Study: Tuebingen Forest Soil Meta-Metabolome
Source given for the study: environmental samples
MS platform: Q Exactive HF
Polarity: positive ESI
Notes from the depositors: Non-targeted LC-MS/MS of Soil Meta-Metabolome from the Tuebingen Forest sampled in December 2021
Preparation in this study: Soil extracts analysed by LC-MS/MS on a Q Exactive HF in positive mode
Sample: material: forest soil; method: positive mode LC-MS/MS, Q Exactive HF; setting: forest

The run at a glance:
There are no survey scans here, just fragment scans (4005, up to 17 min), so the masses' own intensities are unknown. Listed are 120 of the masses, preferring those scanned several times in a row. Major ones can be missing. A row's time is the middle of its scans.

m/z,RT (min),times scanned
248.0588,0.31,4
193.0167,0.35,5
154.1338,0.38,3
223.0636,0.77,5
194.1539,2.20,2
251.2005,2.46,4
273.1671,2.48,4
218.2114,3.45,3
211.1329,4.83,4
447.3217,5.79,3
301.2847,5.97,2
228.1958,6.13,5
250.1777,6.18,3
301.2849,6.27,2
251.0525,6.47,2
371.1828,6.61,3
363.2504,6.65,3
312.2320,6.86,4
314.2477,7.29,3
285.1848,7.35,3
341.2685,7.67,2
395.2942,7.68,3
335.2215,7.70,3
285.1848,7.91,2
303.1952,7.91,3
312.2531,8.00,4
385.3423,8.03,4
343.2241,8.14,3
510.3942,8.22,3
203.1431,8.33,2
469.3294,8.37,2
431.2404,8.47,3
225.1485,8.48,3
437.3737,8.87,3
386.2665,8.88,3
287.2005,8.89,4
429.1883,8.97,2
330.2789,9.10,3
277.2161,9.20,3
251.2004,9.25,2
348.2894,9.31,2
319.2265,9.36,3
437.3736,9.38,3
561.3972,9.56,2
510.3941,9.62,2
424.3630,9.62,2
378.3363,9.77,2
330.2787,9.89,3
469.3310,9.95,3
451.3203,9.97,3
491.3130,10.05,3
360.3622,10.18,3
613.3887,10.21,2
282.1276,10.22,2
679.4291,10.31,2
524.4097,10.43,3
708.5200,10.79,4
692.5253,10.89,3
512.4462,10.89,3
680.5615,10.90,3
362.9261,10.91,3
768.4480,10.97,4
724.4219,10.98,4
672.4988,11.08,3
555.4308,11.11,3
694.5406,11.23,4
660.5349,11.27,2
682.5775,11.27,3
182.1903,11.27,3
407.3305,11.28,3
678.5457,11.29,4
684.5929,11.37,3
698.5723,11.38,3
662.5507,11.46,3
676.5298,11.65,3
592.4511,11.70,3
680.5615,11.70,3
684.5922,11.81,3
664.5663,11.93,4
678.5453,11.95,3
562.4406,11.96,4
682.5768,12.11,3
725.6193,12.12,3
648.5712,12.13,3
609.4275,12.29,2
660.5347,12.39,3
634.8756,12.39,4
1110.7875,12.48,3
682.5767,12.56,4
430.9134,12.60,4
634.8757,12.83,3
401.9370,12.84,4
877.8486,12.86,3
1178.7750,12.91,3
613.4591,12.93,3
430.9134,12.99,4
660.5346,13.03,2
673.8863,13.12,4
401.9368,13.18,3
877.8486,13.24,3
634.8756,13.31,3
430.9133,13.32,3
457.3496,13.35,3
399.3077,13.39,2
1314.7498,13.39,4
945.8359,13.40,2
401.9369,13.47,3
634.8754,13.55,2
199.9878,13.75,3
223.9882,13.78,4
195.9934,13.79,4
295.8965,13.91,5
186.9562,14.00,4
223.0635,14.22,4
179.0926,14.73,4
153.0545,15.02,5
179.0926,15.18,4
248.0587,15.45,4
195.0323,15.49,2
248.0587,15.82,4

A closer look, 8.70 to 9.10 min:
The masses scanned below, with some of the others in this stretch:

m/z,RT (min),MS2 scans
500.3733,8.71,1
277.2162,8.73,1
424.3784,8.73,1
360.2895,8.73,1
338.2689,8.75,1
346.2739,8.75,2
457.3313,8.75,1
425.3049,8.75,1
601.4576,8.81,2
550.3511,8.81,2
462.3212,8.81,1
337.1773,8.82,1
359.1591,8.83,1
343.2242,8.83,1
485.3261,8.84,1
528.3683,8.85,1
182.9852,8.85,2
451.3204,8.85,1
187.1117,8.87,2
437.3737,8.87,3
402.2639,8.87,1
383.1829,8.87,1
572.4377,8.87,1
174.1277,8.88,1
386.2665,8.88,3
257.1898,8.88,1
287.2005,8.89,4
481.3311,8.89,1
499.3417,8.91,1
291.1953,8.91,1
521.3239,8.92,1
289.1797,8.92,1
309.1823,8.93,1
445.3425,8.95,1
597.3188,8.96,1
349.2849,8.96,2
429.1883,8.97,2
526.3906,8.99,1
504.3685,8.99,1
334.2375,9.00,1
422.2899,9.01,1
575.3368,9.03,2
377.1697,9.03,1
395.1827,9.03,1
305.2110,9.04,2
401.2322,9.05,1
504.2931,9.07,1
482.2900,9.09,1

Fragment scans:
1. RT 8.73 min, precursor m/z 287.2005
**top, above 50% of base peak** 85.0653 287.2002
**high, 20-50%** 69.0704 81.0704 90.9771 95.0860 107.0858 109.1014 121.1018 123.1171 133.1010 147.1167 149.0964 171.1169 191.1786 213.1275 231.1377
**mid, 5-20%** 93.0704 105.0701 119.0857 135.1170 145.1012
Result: The ion is C19H27O2+. Estimated probability 0.99.
Peaks:
- 287.2002: precursor
- 231.1377: C15H19O2+ (C4H8 lost)
- 213.1275: C15H17O+ (C4H10O lost)
- 171.1169: C13H15+
- 149.0964: C10H13O+
- 147.1167: C11H15+
- 145.1012: C11H13+
- 123.1171: C9H15+
- 119.0857: C9H11+
- 109.1014: C8H13+
- 107.0858: C8H11+
- 105.0701: C8H9+
- 95.0860: C7H11+
- 93.0704: C7H9+
- 85.0653: C5H9O+
- 81.0704: C6H9+
- 69.0704: C5H9+

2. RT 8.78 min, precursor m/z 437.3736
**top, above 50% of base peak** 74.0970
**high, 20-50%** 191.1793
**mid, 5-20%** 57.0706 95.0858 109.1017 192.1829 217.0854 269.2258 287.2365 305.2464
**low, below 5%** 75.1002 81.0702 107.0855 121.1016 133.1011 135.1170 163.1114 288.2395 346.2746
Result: Low-mass fragments fit 109.1017 C8H13+, 95.0858 C7H11+.

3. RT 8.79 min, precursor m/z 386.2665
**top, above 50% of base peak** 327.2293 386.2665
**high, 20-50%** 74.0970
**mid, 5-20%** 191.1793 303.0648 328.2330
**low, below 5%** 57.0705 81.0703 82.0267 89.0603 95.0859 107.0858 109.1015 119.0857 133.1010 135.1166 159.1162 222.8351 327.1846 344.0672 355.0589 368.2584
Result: The ion is C22H37NNaO3+. Another ion of the same compound would help confirm this. Estimated probability 0.97.
Peaks:
- 386.2665: precursor
- 327.2293: C20H32NaO2+ (C2H5NO lost)
- 191.1793: C14H23+
- 109.1015: C8H13+
- 107.0858: C8H11+
- 95.0859: C7H11+
- 82.0267: C2H5NNaO+
- 81.0703: C6H9+
- 74.0970: C4H12N+
- 57.0705: C4H9+

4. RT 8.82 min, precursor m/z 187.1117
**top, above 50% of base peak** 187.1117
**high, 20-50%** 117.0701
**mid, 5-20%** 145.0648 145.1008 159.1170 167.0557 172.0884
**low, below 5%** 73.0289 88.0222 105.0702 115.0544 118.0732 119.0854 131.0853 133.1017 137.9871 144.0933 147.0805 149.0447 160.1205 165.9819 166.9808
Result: Tentative composition C13H15O+. May be an in-source fragment. Estimated probability 0.78.
Peaks:
- 187.1117: precursor
- 172.0884: C12H12O+•
- 159.1170: C12H15+ (CO lost)
- 147.0805: C10H11O+ (C3H4 lost)
- 145.1008: C11H13+ (C2H2O lost)
- 145.0648: C10H9O+ (C3H6 lost)
- 131.0853: C10H11+ (C3H4O lost)
- 119.0854: C9H11+ (C4H4O lost)
- 117.0701: C9H9+ (C4H6O lost)
- 115.0544: C9H7+ (C4H8O lost)
- 105.0702: C8H9+ (C5H6O lost)

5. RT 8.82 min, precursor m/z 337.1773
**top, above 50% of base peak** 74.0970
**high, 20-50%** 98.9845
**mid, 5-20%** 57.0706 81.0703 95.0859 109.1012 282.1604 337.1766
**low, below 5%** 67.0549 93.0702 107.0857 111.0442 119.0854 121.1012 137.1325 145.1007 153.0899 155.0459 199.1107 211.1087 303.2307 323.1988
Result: The ion is C20H26NaO3+. This scan alone may not settle the call. Much of the strong signal is not assigned to this ion.

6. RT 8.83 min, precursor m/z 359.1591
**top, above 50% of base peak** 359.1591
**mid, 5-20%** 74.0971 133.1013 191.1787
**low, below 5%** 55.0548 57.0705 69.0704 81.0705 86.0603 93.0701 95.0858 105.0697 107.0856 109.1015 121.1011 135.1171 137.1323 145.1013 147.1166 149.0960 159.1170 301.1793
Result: Low-mass fragments fit 159.1170 C12H15+, 149.0960 C10H13O+, 147.1166 C11H15+, 145.1013 C11H13+, 137.1323 C10H17+, 109.1015 C8H13+, 107.0856 C8H11+, 105.0697 C8H9+, 95.0858 C7H11+, 93.0701 C7H9+, 86.0603 C4H8NO+, 69.0704 C5H9+, 55.0548 C4H7+.

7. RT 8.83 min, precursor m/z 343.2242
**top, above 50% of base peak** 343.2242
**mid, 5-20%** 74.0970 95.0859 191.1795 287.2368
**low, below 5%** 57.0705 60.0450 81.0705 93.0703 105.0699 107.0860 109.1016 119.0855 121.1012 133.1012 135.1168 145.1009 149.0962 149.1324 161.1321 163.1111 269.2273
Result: Tentative composition C20H32NaO3+. Another ion of the same compound would help confirm this. Estimated probability 0.84.
Peaks:
- 343.2242: precursor
- 269.2273: C20H29+
- 191.1795: C14H23+
- 163.1111: C11H15O+
- 161.1321: C12H17+
- 149.1324: C11H17+
- 149.0962: C10H13O+
- 145.1009: C11H13+
- 119.0855: C9H11+
- 109.1016: C8H13+
- 107.0860: C8H11+
- 105.0699: C8H9+
- 95.0859: C7H11+
- 93.0703: C7H9+
- 81.0705: C6H9+
- 57.0705: C4H9+

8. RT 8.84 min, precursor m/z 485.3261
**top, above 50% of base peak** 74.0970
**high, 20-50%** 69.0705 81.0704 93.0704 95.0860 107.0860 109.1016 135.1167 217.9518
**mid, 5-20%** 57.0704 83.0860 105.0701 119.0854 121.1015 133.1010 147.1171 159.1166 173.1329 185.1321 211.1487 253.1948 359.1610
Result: The ion is C30H45O5+. Estimated probability 0.99.
Peaks:
- 253.1948: C19H25+
- 211.1487: C16H19+
- 185.1321: C14H17+
- 173.1329: C13H17+
- 159.1166: C12H15+
- 147.1171: C11H15+
- 119.0854: C9H11+
- 109.1016: C8H13+
- 107.0860: C8H11+
- 105.0701: C8H9+
- 95.0860: C7H11+
- 93.0704: C7H9+
- 83.0860: C6H11+
- 81.0704: C6H9+
- 69.0705: C5H9+
- 57.0704: C4H9+

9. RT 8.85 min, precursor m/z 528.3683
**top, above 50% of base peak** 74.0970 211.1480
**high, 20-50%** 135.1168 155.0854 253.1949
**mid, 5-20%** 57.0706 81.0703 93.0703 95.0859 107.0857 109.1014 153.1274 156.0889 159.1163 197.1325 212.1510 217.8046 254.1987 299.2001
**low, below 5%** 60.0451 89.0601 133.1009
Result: Tentative composition C32H50NO5+. Estimated probability 0.65.
Peaks:
- 299.2001: C20H27O2+
- 253.1949: C19H25+
- 211.1480: C16H19+
- 197.1325: C15H17+
- 159.1163: C12H15+
- 155.0854: C12H11+
- 153.1274: C10H17O+
- 109.1014: C8H13+
- 107.0857: C8H11+
- 95.0859: C7H11+
- 93.0703: C7H9+
- 81.0703: C6H9+
- 57.0706: C4H9+

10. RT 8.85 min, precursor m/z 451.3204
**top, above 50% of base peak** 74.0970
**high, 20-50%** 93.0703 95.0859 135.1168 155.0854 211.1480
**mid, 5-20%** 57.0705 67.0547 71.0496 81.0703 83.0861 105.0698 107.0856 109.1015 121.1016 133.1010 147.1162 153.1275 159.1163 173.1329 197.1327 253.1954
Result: The ion is C30H43O3+. Estimated probability 0.99.
Peaks:
- 253.1954: C19H25+
- 211.1480: C16H19+
- 197.1327: C15H17+
- 173.1329: C13H17+
- 159.1163: C12H15+
- 155.0854: C12H11+
- 153.1275: C10H17O+
- 147.1162: C11H15+
- 109.1015: C8H13+
- 107.0856: C8H11+
- 105.0698: C8H9+
- 95.0859: C7H11+
- 93.0703: C7H9+
- 83.0861: C6H11+
- 81.0703: C6H9+
- 71.0496: C4H7O+
- 67.0547: C5H7+
- 57.0705: C4H9+

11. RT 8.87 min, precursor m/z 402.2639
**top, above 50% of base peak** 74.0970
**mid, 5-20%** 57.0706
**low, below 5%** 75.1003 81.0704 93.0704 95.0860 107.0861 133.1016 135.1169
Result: Tentative composition C24H36NO4+. Another ion of the same compound would help confirm this. Estimated probability 0.73.
Peaks:
- 74.0970: C4H12N+
- 57.0706: C4H9+

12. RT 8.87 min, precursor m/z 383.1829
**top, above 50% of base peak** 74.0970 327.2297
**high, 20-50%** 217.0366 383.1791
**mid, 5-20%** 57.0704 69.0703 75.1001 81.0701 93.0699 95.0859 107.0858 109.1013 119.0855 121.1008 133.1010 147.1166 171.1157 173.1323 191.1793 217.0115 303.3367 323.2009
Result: The ion is C21H28NaO5+. Another ion of the same compound would help confirm this. Much of the strong signal is not assigned to this ion.

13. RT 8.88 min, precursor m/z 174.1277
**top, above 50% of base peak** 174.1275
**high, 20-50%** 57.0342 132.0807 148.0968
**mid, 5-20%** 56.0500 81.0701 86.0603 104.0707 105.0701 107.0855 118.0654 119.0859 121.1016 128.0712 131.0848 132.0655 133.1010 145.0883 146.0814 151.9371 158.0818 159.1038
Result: Tentative composition C12H16N+.

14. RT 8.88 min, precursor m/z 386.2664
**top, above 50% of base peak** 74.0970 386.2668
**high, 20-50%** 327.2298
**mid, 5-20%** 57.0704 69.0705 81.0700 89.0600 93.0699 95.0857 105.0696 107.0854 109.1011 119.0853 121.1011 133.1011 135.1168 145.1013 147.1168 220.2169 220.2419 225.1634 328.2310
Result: The ion is C22H37NNaO3+. Another ion of the same compound would help confirm this. Estimated probability 0.92.
Peaks:
- 386.2668: precursor
- 327.2298: C20H32NaO2+ (C2H5NO lost)
- 147.1168: C11H15+
- 145.1013: C11H13+
- 119.0853: C9H11+
- 109.1011: C8H13+
- 107.0854: C8H11+
- 105.0696: C8H9+
- 95.0857: C7H11+
- 93.0699: C7H9+
- 81.0700: C6H9+
- 74.0970: C4H12N+
- 69.0705: C5H9+
- 57.0704: C4H9+

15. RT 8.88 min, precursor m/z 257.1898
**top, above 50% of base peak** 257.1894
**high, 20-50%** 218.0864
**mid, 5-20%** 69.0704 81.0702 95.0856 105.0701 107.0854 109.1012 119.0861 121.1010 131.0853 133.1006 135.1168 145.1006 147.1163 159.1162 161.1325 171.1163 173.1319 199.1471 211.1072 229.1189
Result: Tentative composition C18H25O+. Estimated probability 0.88.
Peaks:
- 257.1894: precursor
- 173.1319: C13H17+ (C5H8O lost)
- 171.1163: C13H15+ (C5H10O lost)
- 161.1325: C12H17+ (C6H8O lost)
- 159.1162: C12H15+ (C6H10O lost)
- 147.1163: C11H15+
- 145.1006: C11H13+
- 131.0853: C10H11+
- 119.0861: C9H11+
- 109.1012: C8H13+
- 107.0854: C8H11+
- 105.0701: C8H9+
- 95.0856: C7H11+
- 81.0702: C6H9+
- 69.0704: C5H9+
Candidates for C18H24O [M+H]+, with the chance of each:
- C=C(C)C1=CC(=C(C)C)C2C1C(=O)CC21CCCC1 (14%)
- CC(C=CC=C(C)C=CC1=C(C)CCCC1)=CC=O (7%)
- C=C(C)C1CC(=O)C2(C)CC=CCC2C12CC=CC2 (4%)
- none of these (75%)

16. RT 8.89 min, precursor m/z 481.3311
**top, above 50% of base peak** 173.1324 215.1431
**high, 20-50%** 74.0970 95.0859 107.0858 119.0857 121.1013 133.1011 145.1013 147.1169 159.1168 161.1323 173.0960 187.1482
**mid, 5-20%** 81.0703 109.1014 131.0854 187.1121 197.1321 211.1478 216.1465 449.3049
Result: Tentative composition C31H45O4+. Estimated probability 0.76.
Peaks:
- 449.3049: C30H41O3+ (CH4O lost)
- 215.1431: C15H19O+
- 211.1478: C16H19+
- 197.1321: C15H17+
- 187.1482: C14H19+
- 187.1121: C13H15O+
- 173.1324: C13H17+
- 173.0960: C12H13O+
- 161.1323: C12H17+
- 159.1168: C12H15+
- 147.1169: C11H15+
- 145.1013: C11H13+
- 131.0854: C10H11+
- 119.0857: C9H11+
- 109.1014: C8H13+
- 107.0858: C8H11+
- 95.0859: C7H11+
- 81.0703: C6H9+

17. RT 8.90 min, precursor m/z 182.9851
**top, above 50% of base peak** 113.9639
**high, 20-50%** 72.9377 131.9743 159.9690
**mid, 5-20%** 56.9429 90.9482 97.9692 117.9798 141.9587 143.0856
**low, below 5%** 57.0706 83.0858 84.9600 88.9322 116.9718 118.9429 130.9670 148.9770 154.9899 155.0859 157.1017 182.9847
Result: Likely inorganic or metal-containing ion. Estimated probability 0.80.

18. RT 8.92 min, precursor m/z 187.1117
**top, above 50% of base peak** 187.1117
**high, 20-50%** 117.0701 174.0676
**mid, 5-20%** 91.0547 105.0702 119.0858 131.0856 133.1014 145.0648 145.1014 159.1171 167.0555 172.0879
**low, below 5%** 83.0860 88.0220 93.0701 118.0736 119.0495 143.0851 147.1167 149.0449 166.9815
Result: Tentative composition C13H15O+. May be an in-source fragment. Estimated probability 0.78.
Peaks:
- 187.1117: precursor
- 172.0879: C12H12O+•
- 159.1171: C12H15+ (CO lost)
- 145.1014: C11H13+ (C2H2O lost)
- 145.0648: C10H9O+ (C3H6 lost)
- 143.0851: C11H11+ (C2H4O lost)
- 131.0856: C10H11+ (C3H4O lost)
- 119.0858: C9H11+ (C4H4O lost)
- 119.0495: C8H7O+ (C5H8 lost)
- 117.0701: C9H9+ (C4H6O lost)
- 105.0702: C8H9+ (C5H6O lost)
- 93.0701: C7H9+ (C6H6O lost)
- 91.0547: C7H7+ (C6H8O lost)
- 83.0860: C6H11+

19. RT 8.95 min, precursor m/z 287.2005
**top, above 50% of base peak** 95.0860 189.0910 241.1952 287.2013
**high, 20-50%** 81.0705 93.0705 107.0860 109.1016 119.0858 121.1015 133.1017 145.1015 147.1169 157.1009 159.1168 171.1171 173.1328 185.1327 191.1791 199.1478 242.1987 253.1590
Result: The ion is C19H27O2+. Estimated probability 1.00.
Peaks:
- 287.2013: precursor
- 253.1590: C18H21O+
- 241.1952: C18H25+ (CH2O2 lost)
- 199.1478: C15H19+ (C4H8O2 lost)
- 191.1791: C14H23+ (C5H4O2 lost)
- 189.0910: C12H13O2+ (C7H14 lost)
- 185.1327: C14H17+
- 173.1328: C13H17+
- 171.1171: C13H15+
- 159.1168: C12H15+
- 157.1009: C12H13+
- 147.1169: C11H15+
- 145.1015: C11H13+
- 119.0858: C9H11+
- 109.1016: C8H13+
- 107.0860: C8H11+
- 95.0860: C7H11+
- 93.0705: C7H9+
- 81.0705: C6H9+

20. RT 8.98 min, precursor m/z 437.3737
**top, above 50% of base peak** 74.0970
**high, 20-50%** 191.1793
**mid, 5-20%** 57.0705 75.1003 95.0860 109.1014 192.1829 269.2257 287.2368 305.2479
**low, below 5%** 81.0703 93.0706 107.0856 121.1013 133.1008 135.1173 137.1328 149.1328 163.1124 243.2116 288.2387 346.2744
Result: The ion is C26H49N2O3+. Another ion of the same compound would help confirm this. Estimated probability 0.92.
Peaks:
- 305.2479: C20H33O2+
- 191.1793: C14H23+
- 109.1014: C8H13+
- 95.0860: C7H11+
- 74.0970: C4H12N+
- 57.0705: C4H9+

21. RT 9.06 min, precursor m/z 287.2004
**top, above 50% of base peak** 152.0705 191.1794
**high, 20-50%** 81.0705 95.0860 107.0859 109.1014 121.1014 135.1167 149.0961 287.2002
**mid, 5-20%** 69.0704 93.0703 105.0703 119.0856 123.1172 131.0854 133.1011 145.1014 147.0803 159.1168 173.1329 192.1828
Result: The ion is C19H27O2+. Estimated probability 1.00.
Peaks:
- 287.2002: precursor
- 191.1794: C14H23+ (C5H4O2 lost)
- 173.1329: C13H17+
- 159.1168: C12H15+
- 149.0961: C10H13O+
- 147.0803: C10H11O+
- 145.1014: C11H13+
- 131.0854: C10H11+
- 123.1172: C9H15+
- 119.0856: C9H11+
- 109.1014: C8H13+
- 107.0859: C8H11+
- 105.0703: C8H9+
- 95.0860: C7H11+
- 93.0703: C7H9+
- 81.0705: C6H9+
- 69.0704: C5H9+

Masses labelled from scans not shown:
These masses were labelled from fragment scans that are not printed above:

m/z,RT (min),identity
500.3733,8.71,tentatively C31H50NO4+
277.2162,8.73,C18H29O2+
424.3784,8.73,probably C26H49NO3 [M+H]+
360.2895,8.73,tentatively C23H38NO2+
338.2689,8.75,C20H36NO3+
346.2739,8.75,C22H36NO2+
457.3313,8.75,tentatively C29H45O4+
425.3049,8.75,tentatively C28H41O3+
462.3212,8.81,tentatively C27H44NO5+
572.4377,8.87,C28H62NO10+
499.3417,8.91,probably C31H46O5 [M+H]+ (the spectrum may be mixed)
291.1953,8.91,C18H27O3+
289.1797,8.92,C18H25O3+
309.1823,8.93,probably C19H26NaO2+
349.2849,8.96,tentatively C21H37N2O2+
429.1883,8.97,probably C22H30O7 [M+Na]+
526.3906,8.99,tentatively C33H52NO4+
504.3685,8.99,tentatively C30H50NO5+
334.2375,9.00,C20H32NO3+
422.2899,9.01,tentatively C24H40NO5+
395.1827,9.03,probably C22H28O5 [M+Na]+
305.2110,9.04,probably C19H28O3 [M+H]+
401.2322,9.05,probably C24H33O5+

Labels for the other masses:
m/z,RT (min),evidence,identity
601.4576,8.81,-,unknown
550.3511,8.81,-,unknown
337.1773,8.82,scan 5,probably C20H26NaO3+ (the spectrum may be mixed)
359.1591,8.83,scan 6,unknown
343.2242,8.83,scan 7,tentatively C20H32NaO3+
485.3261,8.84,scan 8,C30H45O5+
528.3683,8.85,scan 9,tentatively C32H50NO5+
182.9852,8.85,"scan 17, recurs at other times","probably an inorganic or metal-containing ion (perhaps background, or a peak's tail)"
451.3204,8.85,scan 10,C30H43O3+
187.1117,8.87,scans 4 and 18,tentatively C13H15O+
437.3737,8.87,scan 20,probably C26H49N2O3+
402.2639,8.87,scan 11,tentatively C24H36NO4+
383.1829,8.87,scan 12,probably C21H28NaO5+ (the spectrum may be mixed)
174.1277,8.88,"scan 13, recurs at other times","tentatively C12H16N+ (perhaps background, or a peak's tail)"
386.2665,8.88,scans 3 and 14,probably C22H37NNaO3+
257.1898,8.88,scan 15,tentatively C18H25O+
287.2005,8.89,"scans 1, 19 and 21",C19H27O2+
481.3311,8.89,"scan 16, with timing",probably [M+H-H2O]+ of the molecule that gives 499.3417 (C31H46O5)
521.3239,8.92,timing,probably [M+Na]+ of the molecule that gives 499.3417 (C31H46O5)
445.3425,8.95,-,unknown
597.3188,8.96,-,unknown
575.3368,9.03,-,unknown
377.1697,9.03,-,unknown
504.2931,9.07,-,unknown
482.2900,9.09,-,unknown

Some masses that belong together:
- At 8.91 min, 3 masses probably come from one molecule, C31H46O5: 499.3417 [M+H]+, 521.3239 [M+Na]+ and 481.3311 [M+H-H2O]+.